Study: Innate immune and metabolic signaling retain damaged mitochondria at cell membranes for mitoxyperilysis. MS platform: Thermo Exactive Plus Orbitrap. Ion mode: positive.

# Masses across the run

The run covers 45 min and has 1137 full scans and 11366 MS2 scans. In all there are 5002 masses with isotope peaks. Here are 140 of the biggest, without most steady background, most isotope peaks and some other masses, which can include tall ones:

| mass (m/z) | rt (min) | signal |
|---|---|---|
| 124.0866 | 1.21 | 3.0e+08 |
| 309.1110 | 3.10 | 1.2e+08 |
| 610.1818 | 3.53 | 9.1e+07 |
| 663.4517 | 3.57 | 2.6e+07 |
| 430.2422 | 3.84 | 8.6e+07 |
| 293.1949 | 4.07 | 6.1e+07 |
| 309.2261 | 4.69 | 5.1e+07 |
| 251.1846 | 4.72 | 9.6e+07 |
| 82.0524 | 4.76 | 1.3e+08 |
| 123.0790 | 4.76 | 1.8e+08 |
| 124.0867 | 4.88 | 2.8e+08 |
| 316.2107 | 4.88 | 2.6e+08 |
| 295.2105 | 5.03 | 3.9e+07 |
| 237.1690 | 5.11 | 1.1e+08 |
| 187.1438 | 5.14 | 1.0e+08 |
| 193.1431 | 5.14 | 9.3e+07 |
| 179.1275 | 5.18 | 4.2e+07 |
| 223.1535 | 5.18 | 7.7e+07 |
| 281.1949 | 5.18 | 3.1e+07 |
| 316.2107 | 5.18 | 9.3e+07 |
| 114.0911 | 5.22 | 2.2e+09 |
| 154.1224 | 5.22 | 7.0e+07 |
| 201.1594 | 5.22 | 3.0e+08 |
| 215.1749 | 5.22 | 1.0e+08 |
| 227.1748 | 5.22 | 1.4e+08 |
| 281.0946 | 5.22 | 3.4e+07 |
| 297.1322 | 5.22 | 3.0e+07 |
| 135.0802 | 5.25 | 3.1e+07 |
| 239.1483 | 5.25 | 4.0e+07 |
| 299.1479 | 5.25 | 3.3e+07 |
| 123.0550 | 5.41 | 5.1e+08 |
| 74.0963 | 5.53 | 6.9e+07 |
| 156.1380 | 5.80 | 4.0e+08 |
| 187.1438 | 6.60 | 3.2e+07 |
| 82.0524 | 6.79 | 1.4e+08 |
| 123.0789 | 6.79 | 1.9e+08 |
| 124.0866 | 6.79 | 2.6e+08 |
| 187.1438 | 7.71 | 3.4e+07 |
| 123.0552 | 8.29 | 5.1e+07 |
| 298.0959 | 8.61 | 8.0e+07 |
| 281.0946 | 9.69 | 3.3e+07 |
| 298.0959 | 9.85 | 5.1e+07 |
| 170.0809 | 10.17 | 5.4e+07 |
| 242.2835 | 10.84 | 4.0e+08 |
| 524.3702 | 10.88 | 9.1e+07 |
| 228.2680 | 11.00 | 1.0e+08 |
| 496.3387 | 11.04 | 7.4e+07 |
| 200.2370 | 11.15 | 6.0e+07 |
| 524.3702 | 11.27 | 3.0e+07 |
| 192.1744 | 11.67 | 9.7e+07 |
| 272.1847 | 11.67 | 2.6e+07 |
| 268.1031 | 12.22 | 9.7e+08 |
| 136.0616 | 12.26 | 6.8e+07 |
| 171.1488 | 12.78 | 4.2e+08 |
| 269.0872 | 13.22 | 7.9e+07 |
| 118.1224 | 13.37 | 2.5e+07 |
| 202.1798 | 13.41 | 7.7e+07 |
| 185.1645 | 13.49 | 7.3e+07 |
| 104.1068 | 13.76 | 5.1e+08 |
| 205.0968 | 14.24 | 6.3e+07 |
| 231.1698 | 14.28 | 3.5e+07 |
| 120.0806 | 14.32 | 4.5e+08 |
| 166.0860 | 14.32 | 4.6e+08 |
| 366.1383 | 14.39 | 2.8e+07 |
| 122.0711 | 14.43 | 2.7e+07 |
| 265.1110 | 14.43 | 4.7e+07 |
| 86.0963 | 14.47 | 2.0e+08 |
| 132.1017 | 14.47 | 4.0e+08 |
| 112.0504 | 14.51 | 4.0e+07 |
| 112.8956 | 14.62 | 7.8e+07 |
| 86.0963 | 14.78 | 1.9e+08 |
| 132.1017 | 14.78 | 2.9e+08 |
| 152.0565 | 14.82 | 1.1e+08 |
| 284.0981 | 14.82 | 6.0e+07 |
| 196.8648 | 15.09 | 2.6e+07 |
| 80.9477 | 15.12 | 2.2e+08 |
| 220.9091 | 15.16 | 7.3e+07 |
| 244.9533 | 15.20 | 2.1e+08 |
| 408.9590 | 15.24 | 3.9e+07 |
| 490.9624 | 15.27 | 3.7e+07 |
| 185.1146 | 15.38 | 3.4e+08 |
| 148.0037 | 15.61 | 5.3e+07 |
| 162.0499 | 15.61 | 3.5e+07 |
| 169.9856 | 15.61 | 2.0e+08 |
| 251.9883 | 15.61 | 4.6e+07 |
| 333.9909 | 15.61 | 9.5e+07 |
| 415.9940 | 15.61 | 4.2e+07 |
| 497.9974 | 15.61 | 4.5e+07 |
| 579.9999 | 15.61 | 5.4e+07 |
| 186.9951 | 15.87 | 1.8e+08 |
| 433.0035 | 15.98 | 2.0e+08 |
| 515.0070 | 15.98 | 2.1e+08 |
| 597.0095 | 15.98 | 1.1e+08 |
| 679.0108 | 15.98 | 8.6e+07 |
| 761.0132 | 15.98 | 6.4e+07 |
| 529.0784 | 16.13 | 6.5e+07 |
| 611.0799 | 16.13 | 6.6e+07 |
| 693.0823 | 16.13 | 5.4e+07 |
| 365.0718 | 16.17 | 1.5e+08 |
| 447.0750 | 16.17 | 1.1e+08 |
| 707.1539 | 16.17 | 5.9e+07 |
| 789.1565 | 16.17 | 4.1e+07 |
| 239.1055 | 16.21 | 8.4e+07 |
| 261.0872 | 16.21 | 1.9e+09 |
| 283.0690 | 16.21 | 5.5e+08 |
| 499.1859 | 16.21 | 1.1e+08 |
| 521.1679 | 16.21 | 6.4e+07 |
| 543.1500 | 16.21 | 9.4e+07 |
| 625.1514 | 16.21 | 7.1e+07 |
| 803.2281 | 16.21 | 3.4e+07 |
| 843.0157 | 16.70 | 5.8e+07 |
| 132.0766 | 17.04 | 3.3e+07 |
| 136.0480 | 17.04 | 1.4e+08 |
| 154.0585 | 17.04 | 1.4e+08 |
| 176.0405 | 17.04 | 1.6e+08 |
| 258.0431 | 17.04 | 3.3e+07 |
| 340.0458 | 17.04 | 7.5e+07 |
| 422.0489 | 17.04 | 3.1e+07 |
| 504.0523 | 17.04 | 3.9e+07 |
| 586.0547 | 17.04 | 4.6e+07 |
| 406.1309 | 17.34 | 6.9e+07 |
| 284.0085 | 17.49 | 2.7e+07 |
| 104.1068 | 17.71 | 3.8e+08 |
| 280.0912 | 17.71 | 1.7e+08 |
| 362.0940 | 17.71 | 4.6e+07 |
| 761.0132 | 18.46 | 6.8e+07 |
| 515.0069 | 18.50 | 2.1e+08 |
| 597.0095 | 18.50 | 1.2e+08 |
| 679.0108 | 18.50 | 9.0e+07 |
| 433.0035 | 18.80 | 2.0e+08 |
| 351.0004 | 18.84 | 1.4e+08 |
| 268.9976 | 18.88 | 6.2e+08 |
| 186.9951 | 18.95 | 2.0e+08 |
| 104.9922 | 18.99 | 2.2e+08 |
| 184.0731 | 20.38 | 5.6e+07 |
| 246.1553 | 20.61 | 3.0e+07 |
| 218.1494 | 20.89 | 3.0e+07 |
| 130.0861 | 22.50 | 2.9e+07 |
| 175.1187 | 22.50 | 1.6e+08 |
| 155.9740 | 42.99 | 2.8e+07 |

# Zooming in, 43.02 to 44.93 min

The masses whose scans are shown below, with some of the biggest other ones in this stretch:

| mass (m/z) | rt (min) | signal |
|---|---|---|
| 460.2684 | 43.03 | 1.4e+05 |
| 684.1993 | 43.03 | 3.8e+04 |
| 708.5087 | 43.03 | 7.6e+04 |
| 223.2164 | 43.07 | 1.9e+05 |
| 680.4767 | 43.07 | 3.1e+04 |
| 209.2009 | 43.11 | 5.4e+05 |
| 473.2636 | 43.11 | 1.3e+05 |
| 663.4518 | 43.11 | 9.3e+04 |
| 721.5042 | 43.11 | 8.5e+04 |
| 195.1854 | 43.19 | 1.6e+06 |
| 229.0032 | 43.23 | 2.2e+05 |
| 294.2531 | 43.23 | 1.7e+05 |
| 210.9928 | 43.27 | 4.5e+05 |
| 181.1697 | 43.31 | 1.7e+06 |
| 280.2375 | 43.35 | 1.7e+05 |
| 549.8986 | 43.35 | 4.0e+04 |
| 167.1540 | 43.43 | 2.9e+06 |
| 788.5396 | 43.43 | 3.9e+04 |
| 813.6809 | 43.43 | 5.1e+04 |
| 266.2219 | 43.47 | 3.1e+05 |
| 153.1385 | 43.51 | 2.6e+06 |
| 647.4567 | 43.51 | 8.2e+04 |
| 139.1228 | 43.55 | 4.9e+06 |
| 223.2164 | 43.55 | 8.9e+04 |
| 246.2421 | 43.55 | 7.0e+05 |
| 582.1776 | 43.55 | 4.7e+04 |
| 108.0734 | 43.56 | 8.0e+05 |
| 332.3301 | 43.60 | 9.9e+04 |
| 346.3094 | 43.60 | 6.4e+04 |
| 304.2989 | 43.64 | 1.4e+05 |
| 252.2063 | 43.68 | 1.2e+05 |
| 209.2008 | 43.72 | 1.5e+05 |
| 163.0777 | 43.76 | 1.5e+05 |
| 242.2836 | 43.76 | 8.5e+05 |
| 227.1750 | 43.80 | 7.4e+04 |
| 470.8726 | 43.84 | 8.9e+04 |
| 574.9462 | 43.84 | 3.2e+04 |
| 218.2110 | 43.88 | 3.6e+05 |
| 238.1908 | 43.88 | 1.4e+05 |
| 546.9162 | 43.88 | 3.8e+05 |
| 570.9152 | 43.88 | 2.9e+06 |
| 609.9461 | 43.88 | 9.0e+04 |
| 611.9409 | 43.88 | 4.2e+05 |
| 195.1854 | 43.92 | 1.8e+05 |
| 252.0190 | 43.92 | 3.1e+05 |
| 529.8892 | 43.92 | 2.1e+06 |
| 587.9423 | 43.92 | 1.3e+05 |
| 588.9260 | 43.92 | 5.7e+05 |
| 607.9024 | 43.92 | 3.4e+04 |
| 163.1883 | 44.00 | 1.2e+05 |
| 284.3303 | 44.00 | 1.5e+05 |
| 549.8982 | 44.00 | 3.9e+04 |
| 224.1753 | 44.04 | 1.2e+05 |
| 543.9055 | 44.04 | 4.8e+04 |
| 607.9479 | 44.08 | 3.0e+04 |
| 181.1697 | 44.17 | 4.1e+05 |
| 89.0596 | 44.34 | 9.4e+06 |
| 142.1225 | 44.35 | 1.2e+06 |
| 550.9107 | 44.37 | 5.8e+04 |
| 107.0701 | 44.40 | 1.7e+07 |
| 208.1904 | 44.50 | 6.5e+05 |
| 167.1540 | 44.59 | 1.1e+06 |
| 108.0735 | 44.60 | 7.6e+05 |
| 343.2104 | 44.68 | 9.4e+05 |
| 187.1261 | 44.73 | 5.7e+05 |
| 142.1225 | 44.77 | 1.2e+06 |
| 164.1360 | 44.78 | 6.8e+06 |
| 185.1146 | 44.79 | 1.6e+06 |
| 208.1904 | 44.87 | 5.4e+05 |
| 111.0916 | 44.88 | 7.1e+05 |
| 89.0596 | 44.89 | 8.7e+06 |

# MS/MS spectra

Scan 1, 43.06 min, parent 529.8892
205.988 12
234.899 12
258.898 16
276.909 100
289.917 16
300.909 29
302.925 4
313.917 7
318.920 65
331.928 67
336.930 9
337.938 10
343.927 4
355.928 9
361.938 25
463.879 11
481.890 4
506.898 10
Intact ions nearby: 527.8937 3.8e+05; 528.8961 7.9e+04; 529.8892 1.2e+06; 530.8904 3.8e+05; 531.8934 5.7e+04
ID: Reads as inorganic or metal-containing ion. Estimated probability 0.80.

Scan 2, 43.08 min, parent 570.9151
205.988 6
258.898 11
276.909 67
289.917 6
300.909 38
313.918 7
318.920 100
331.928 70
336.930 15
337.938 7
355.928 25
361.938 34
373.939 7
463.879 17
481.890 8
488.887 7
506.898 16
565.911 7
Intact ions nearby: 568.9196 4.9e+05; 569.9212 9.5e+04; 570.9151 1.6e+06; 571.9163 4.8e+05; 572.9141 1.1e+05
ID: Reads as inorganic or metal-containing ion. Estimated probability 0.80.

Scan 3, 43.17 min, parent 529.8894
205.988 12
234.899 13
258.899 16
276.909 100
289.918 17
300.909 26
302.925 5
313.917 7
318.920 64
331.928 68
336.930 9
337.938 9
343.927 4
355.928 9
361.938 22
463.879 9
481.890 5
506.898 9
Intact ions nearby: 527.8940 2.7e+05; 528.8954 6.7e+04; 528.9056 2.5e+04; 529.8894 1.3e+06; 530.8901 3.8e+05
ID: Reads as inorganic or metal-containing ion. Estimated probability 0.80.

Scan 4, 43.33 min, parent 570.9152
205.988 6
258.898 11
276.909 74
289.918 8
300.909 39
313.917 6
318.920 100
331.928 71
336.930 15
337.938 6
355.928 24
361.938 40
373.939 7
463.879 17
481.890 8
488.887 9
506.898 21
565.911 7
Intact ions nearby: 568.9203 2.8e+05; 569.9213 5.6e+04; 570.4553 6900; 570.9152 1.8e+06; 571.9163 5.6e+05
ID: Reads as inorganic or metal-containing ion. Estimated probability 0.80.

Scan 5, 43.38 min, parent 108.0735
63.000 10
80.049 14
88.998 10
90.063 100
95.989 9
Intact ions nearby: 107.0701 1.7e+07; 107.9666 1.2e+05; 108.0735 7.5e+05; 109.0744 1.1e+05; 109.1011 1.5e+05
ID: The ion is C4H11O3+. The selected precursor is its M+1 isotope peak.

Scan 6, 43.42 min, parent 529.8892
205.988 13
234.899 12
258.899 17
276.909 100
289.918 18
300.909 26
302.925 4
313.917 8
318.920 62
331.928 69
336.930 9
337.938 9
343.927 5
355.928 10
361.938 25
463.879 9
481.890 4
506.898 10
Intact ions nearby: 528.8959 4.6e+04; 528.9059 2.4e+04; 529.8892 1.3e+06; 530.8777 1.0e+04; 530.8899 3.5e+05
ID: Reads as inorganic or metal-containing ion. Estimated probability 0.80.

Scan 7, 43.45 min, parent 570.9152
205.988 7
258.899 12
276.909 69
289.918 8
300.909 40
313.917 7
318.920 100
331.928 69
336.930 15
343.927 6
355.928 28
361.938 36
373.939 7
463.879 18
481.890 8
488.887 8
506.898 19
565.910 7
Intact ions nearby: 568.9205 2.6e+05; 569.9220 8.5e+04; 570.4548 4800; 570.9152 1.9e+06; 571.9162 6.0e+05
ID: Reads as inorganic or metal-containing ion. Estimated probability 0.80.

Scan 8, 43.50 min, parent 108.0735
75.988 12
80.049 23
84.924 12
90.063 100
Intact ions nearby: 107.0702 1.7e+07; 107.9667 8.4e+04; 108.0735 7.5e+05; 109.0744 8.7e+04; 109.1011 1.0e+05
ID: Ion formula probably C4H11O3+. The selected precursor is its M+1 isotope peak.

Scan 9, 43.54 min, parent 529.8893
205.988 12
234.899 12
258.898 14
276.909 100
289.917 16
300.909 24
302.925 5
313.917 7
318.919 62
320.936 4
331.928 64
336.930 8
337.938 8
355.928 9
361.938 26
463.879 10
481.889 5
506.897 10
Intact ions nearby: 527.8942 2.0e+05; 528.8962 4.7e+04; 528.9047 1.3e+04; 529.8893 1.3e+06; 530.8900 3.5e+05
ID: Reads as inorganic or metal-containing ion. Estimated probability 0.80.

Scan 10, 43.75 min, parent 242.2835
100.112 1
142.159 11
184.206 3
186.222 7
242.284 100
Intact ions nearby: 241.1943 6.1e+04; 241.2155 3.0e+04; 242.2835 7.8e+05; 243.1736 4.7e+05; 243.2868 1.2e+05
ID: [M]+ of C16H36N: Tetrabutylammonium, CCCC[N+](CCCC)(CCCC)CCCC. Estimated probability 0.96. Class: Organonitrogen compounds.
Structure candidates for C16H36N [M]+, most likely first:
- 0.96 Tetrabutylammonium, CCCC[N+](CCCC)(CCCC)CCCC
- 0.04 something else
Annotated peaks:
- m/z 100.112 C6H14N+ loss of C10H22
- m/z 142.159 C9H20N+ loss of C7H16
- m/z 184.206 C12H26N+ loss of C4H10
- m/z 186.222 C12H28N+ loss of C4H8
- m/z 242.284 precursor

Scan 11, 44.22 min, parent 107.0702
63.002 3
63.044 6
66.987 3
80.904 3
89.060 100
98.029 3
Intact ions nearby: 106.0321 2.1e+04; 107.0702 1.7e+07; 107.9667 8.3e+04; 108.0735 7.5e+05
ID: Tentatively Diethylene glycol, OCCOCCO (C4H10O3, [M+H]+). Estimated probability 0.70. Class: Organooxygen compounds.
Structure candidates for C4H10O3 [M+H]+, most likely first:
- 0.70 Diethylene glycol, OCCOCCO
- 0.30 something else
Annotated peaks:
- m/z 63.044 C2H7O2+ loss of C2H4O
- m/z 89.060 C4H9O2+ loss of H2O

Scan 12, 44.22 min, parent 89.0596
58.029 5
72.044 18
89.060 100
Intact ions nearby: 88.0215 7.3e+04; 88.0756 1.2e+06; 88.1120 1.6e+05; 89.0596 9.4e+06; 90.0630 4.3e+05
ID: Ion formula probably C4H9O2+. Another ion of the same compound would help confirm this.

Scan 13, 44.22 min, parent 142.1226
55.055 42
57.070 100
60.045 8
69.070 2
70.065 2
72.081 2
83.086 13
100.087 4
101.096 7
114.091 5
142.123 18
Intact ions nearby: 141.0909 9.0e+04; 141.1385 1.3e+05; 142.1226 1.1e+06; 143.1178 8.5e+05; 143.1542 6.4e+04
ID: Ion formula probably C8H16NO+. Estimated probability 0.80.
Annotated peaks:
- m/z 55.055 C4H7+ loss of C4H9NO
- m/z 57.070 C4H9+ loss of C4H7NO
- m/z 60.045 C2H6NO+ loss of C6H10
- m/z 83.086 C6H11+ loss of C2H5NO
- m/z 101.096 C6H13O+ loss of C2H3N
- m/z 114.091 C6H12NO+ loss of C2H4
- m/z 142.123 precursor

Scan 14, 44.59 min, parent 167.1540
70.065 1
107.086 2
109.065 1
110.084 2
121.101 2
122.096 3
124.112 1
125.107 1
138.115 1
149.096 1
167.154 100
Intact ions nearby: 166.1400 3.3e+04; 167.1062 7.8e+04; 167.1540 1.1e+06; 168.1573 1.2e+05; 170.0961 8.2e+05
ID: The ion is C10H19N2+. Estimated probability 0.95.
Annotated peaks:
- m/z 70.065 C4H8N+ loss of C6H11N
- m/z 107.086 C8H11+ loss of C2H8N2
- m/z 121.101 C9H13+ loss of CH6N2
- m/z 122.096 C8H12N+ loss of C2H7N
- m/z 124.112 C8H14N+ loss of C2H5N
- m/z 125.107 C7H13N2+ loss of C3H6
- m/z 167.154 precursor

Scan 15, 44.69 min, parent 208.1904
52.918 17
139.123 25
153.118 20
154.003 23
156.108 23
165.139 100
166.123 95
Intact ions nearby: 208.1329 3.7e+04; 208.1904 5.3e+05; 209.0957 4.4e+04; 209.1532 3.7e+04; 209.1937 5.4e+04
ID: No confident formula. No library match.

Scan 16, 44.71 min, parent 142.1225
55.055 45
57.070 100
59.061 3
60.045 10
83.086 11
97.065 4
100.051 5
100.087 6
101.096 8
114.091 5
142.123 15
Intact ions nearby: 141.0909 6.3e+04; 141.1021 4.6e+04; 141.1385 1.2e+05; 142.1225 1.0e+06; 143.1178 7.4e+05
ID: Ion formula probably C8H16NO+. Estimated probability 0.80.
Annotated peaks:
- m/z 55.055 C4H7+ loss of C4H9NO
- m/z 57.070 C4H9+ loss of C4H7NO
- m/z 60.045 C2H6NO+ loss of C6H10
- m/z 83.086 C6H11+ loss of C2H5NO
- m/z 97.065 C6H9O+ loss of C2H7N
- m/z 101.096 C6H13O+ loss of C2H3N
- m/z 114.091 C6H12NO+ loss of C2H4
- m/z 142.123 precursor

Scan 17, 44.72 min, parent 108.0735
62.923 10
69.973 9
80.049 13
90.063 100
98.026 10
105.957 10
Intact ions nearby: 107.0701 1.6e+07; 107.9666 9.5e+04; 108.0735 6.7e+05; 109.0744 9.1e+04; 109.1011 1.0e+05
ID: Ion formula probably C4H11O3+. The selected precursor is its M+1 isotope peak.

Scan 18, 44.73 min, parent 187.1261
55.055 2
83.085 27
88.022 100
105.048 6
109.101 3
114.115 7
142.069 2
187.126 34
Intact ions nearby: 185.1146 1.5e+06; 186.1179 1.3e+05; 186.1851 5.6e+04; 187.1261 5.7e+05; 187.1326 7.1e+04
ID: [M+H]+ of C9H18N2S, probably 3-cyclohexyl-1,1-dimethylthiourea, CN(C)C(=S)NC1CCCCC1. Estimated probability 0.74.
Structure candidates for C9H18N2S [M+H]+, most likely first:
- 0.74 3-cyclohexyl-1,1-dimethylthiourea, CN(C)C(=S)NC1CCCCC1
- 0.26 something else
Annotated peaks:
- m/z 83.085 C6H11+ from *C1CCCCC1
- m/z 88.022 C3H6NS+ loss of C6H13N
- m/z 105.048 C3H9N2S+ loss of C6H10
- m/z 187.126 precursor

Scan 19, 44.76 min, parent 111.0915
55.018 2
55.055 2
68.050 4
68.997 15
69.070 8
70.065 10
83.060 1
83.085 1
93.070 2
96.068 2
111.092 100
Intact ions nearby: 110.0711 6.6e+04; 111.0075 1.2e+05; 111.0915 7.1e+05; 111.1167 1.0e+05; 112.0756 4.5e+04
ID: The ion is C6H11N2+. Estimated probability 0.97.
Annotated peaks:
- m/z 55.055 C4H7+ loss of C2H4N2
- m/z 68.050 C4H6N+ loss of C2H5N
- m/z 69.070 C5H9+ loss of CH2N2
- m/z 70.065 C4H8N+ loss of C2H3N
- m/z 111.092 precursor

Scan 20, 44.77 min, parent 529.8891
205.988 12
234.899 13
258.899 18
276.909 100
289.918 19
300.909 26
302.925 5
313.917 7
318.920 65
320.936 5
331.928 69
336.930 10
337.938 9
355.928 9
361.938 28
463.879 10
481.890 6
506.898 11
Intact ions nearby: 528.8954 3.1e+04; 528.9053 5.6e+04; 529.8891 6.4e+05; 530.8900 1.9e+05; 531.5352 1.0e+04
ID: Reads as inorganic or metal-containing ion. Estimated probability 0.80.

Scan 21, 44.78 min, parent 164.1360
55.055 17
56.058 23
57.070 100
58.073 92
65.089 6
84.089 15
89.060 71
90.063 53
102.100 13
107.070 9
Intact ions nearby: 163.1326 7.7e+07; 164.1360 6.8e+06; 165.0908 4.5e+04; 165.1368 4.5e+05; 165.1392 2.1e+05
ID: No confident formula. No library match.

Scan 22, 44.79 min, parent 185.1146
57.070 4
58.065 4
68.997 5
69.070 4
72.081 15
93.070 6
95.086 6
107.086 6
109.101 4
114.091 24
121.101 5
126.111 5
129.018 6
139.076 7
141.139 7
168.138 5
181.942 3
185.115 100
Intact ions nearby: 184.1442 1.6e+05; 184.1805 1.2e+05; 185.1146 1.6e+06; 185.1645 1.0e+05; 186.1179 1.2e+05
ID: Fragments with one fitting formula: 139.076 C8H11O2+, 114.091 C6H12NO+, 57.070 C4H9+. No confident formula. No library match.

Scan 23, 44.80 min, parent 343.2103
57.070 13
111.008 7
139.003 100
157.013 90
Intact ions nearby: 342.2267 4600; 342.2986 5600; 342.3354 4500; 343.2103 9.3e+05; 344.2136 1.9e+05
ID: Tentatively tributyl (Z)-prop-1-ene-1,2,3-tricarboxylate, CCCCOC(=O)C=C(CC(=O)OCCCC)C(=O)OCCCC or a related isomer (C18H30O6, [M+H]+). Estimated probability 0.53. Class: Carboxylic acids and derivatives.
Annotated peaks:
- m/z 57.070 C4H9+
- m/z 111.008 C5H3O3+
- m/z 157.013 C6H5O5+ loss of C12H26O

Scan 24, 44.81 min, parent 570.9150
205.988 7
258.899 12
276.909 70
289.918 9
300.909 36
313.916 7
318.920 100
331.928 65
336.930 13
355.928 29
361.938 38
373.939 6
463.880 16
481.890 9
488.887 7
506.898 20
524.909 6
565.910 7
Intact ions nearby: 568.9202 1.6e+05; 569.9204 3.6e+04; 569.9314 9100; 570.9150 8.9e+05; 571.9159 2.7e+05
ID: Reads as inorganic or metal-containing ion. Estimated probability 0.80.

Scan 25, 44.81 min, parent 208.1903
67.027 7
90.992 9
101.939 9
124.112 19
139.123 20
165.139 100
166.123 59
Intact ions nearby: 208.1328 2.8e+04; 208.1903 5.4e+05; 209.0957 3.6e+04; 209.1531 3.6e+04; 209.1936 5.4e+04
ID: No confident formula. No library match.

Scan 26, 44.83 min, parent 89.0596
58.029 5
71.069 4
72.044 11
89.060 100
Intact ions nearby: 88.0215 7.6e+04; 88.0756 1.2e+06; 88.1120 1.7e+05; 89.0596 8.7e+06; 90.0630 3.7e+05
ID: Ion formula probably C4H9O2+. Another ion of the same compound would help confirm this.

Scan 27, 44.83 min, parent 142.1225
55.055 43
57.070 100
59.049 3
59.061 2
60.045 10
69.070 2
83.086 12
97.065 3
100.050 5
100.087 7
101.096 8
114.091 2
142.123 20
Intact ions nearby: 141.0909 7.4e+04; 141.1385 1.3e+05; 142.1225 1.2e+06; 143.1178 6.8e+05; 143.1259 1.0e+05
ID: Ion formula probably C8H16NO+. Estimated probability 0.80.
Annotated peaks:
- m/z 55.055 C4H7+ loss of C4H9NO
- m/z 57.070 C4H9+ loss of C4H7NO
- m/z 60.045 C2H6NO+ loss of C6H10
- m/z 83.086 C6H11+ loss of C2H5NO
- m/z 101.096 C6H13O+ loss of C2H3N
- m/z 142.123 precursor

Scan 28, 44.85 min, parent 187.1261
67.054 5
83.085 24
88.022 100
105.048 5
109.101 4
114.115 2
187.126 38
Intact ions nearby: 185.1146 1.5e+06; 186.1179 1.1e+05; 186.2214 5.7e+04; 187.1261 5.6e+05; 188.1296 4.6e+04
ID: [M+H]+ of C9H18N2S, probably 3-cyclohexyl-1,1-dimethylthiourea, CN(C)C(=S)NC1CCCCC1. Estimated probability 0.74.
Structure candidates for C9H18N2S [M+H]+, most likely first:
- 0.74 3-cyclohexyl-1,1-dimethylthiourea, CN(C)C(=S)NC1CCCCC1
- 0.26 something else
Annotated peaks:
- m/z 67.054 C5H7+ loss of C4H12N2S
- m/z 83.085 C6H11+ from *C1CCCCC1
- m/z 88.022 C3H6NS+ loss of C6H13N
- m/z 105.048 C3H9N2S+ loss of C6H10
- m/z 109.101 C8H13+ loss of CH6N2S
- m/z 187.126 precursor

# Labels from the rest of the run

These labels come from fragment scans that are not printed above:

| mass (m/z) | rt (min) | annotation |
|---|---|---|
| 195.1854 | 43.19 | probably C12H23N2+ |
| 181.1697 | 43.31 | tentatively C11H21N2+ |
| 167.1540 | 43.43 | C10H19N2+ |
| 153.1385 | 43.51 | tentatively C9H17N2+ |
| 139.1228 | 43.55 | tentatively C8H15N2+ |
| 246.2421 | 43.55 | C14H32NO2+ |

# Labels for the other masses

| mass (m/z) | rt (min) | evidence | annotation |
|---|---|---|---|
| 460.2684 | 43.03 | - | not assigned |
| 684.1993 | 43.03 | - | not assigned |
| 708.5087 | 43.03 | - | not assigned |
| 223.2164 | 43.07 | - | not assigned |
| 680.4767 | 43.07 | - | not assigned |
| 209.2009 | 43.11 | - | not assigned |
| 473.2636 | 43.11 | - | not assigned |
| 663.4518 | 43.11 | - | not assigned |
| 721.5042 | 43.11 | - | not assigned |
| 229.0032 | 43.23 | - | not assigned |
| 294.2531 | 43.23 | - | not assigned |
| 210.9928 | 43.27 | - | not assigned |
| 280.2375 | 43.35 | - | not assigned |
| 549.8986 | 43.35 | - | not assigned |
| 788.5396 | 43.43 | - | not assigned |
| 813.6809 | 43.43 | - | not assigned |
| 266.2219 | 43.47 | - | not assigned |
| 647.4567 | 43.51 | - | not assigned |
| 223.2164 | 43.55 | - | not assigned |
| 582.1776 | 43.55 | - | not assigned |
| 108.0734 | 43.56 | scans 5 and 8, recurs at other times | perhaps an isotope peak of C4H11O3+ (perhaps background, or a peak's tail) |
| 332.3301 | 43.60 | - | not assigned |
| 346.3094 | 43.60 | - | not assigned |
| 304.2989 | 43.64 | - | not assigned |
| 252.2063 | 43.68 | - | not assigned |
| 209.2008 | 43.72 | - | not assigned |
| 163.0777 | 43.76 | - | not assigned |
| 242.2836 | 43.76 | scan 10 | Tetrabutylammonium, C16H36N [M]+, usually a lab contaminant |
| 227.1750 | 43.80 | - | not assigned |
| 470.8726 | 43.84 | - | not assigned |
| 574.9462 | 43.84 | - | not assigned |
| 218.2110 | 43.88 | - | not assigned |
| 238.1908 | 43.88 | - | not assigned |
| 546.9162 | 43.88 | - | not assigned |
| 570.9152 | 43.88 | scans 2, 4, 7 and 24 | probably an inorganic or metal-containing ion |
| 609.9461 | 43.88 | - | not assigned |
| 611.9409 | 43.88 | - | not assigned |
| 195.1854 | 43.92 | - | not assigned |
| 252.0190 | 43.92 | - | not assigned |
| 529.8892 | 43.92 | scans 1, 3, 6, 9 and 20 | probably an inorganic or metal-containing ion |
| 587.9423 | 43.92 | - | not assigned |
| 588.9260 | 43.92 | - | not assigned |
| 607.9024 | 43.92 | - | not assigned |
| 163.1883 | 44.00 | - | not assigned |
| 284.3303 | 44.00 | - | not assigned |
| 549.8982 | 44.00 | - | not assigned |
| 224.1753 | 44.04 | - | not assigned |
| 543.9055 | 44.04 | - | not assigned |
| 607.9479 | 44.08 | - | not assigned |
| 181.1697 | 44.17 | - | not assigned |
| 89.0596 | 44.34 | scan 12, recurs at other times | tentatively C4H9O2+ (perhaps background, or a peak's tail) |
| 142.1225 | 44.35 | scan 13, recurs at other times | tentatively C8H16NO+ (perhaps background, or a peak's tail) |
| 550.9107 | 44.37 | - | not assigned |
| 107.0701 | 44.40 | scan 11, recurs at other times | tentatively Diethylene glycol, C4H10O3 [M+H]+, usually a lab contaminant (perhaps background, or a peak's tail) |
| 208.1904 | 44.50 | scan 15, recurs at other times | not assigned (perhaps background, or a peak's tail) |
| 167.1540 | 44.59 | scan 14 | C10H19N2+ |
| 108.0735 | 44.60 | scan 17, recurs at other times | perhaps an isotope peak of C4H11O3+ (perhaps background, or a peak's tail) |
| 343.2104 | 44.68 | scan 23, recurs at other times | tentatively tributyl (Z)-prop-1-ene-1,2,3-tricarboxylate or an isomer, C18H30O6 [M+H]+, usually a lab contaminant (perhaps background, or a peak's tail) |
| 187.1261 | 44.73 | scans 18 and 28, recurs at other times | likely 3-cyclohexyl-1,1-dimethylthiourea, C9H18N2S [M+H]+ (perhaps background, or a peak's tail) |
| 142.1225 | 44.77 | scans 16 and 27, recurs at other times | tentatively C8H16NO+ (perhaps background, or a peak's tail) |
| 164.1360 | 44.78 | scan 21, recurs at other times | not assigned (perhaps background, or a peak's tail) |
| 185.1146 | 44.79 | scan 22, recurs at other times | not assigned (perhaps background, or a peak's tail) |
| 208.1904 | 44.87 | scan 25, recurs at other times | not assigned (perhaps background, or a peak's tail) |
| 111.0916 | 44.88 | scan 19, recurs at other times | C6H11N2+ (perhaps background, or a peak's tail) |
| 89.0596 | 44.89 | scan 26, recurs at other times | tentatively C4H9O2+ (perhaps background, or a peak's tail) |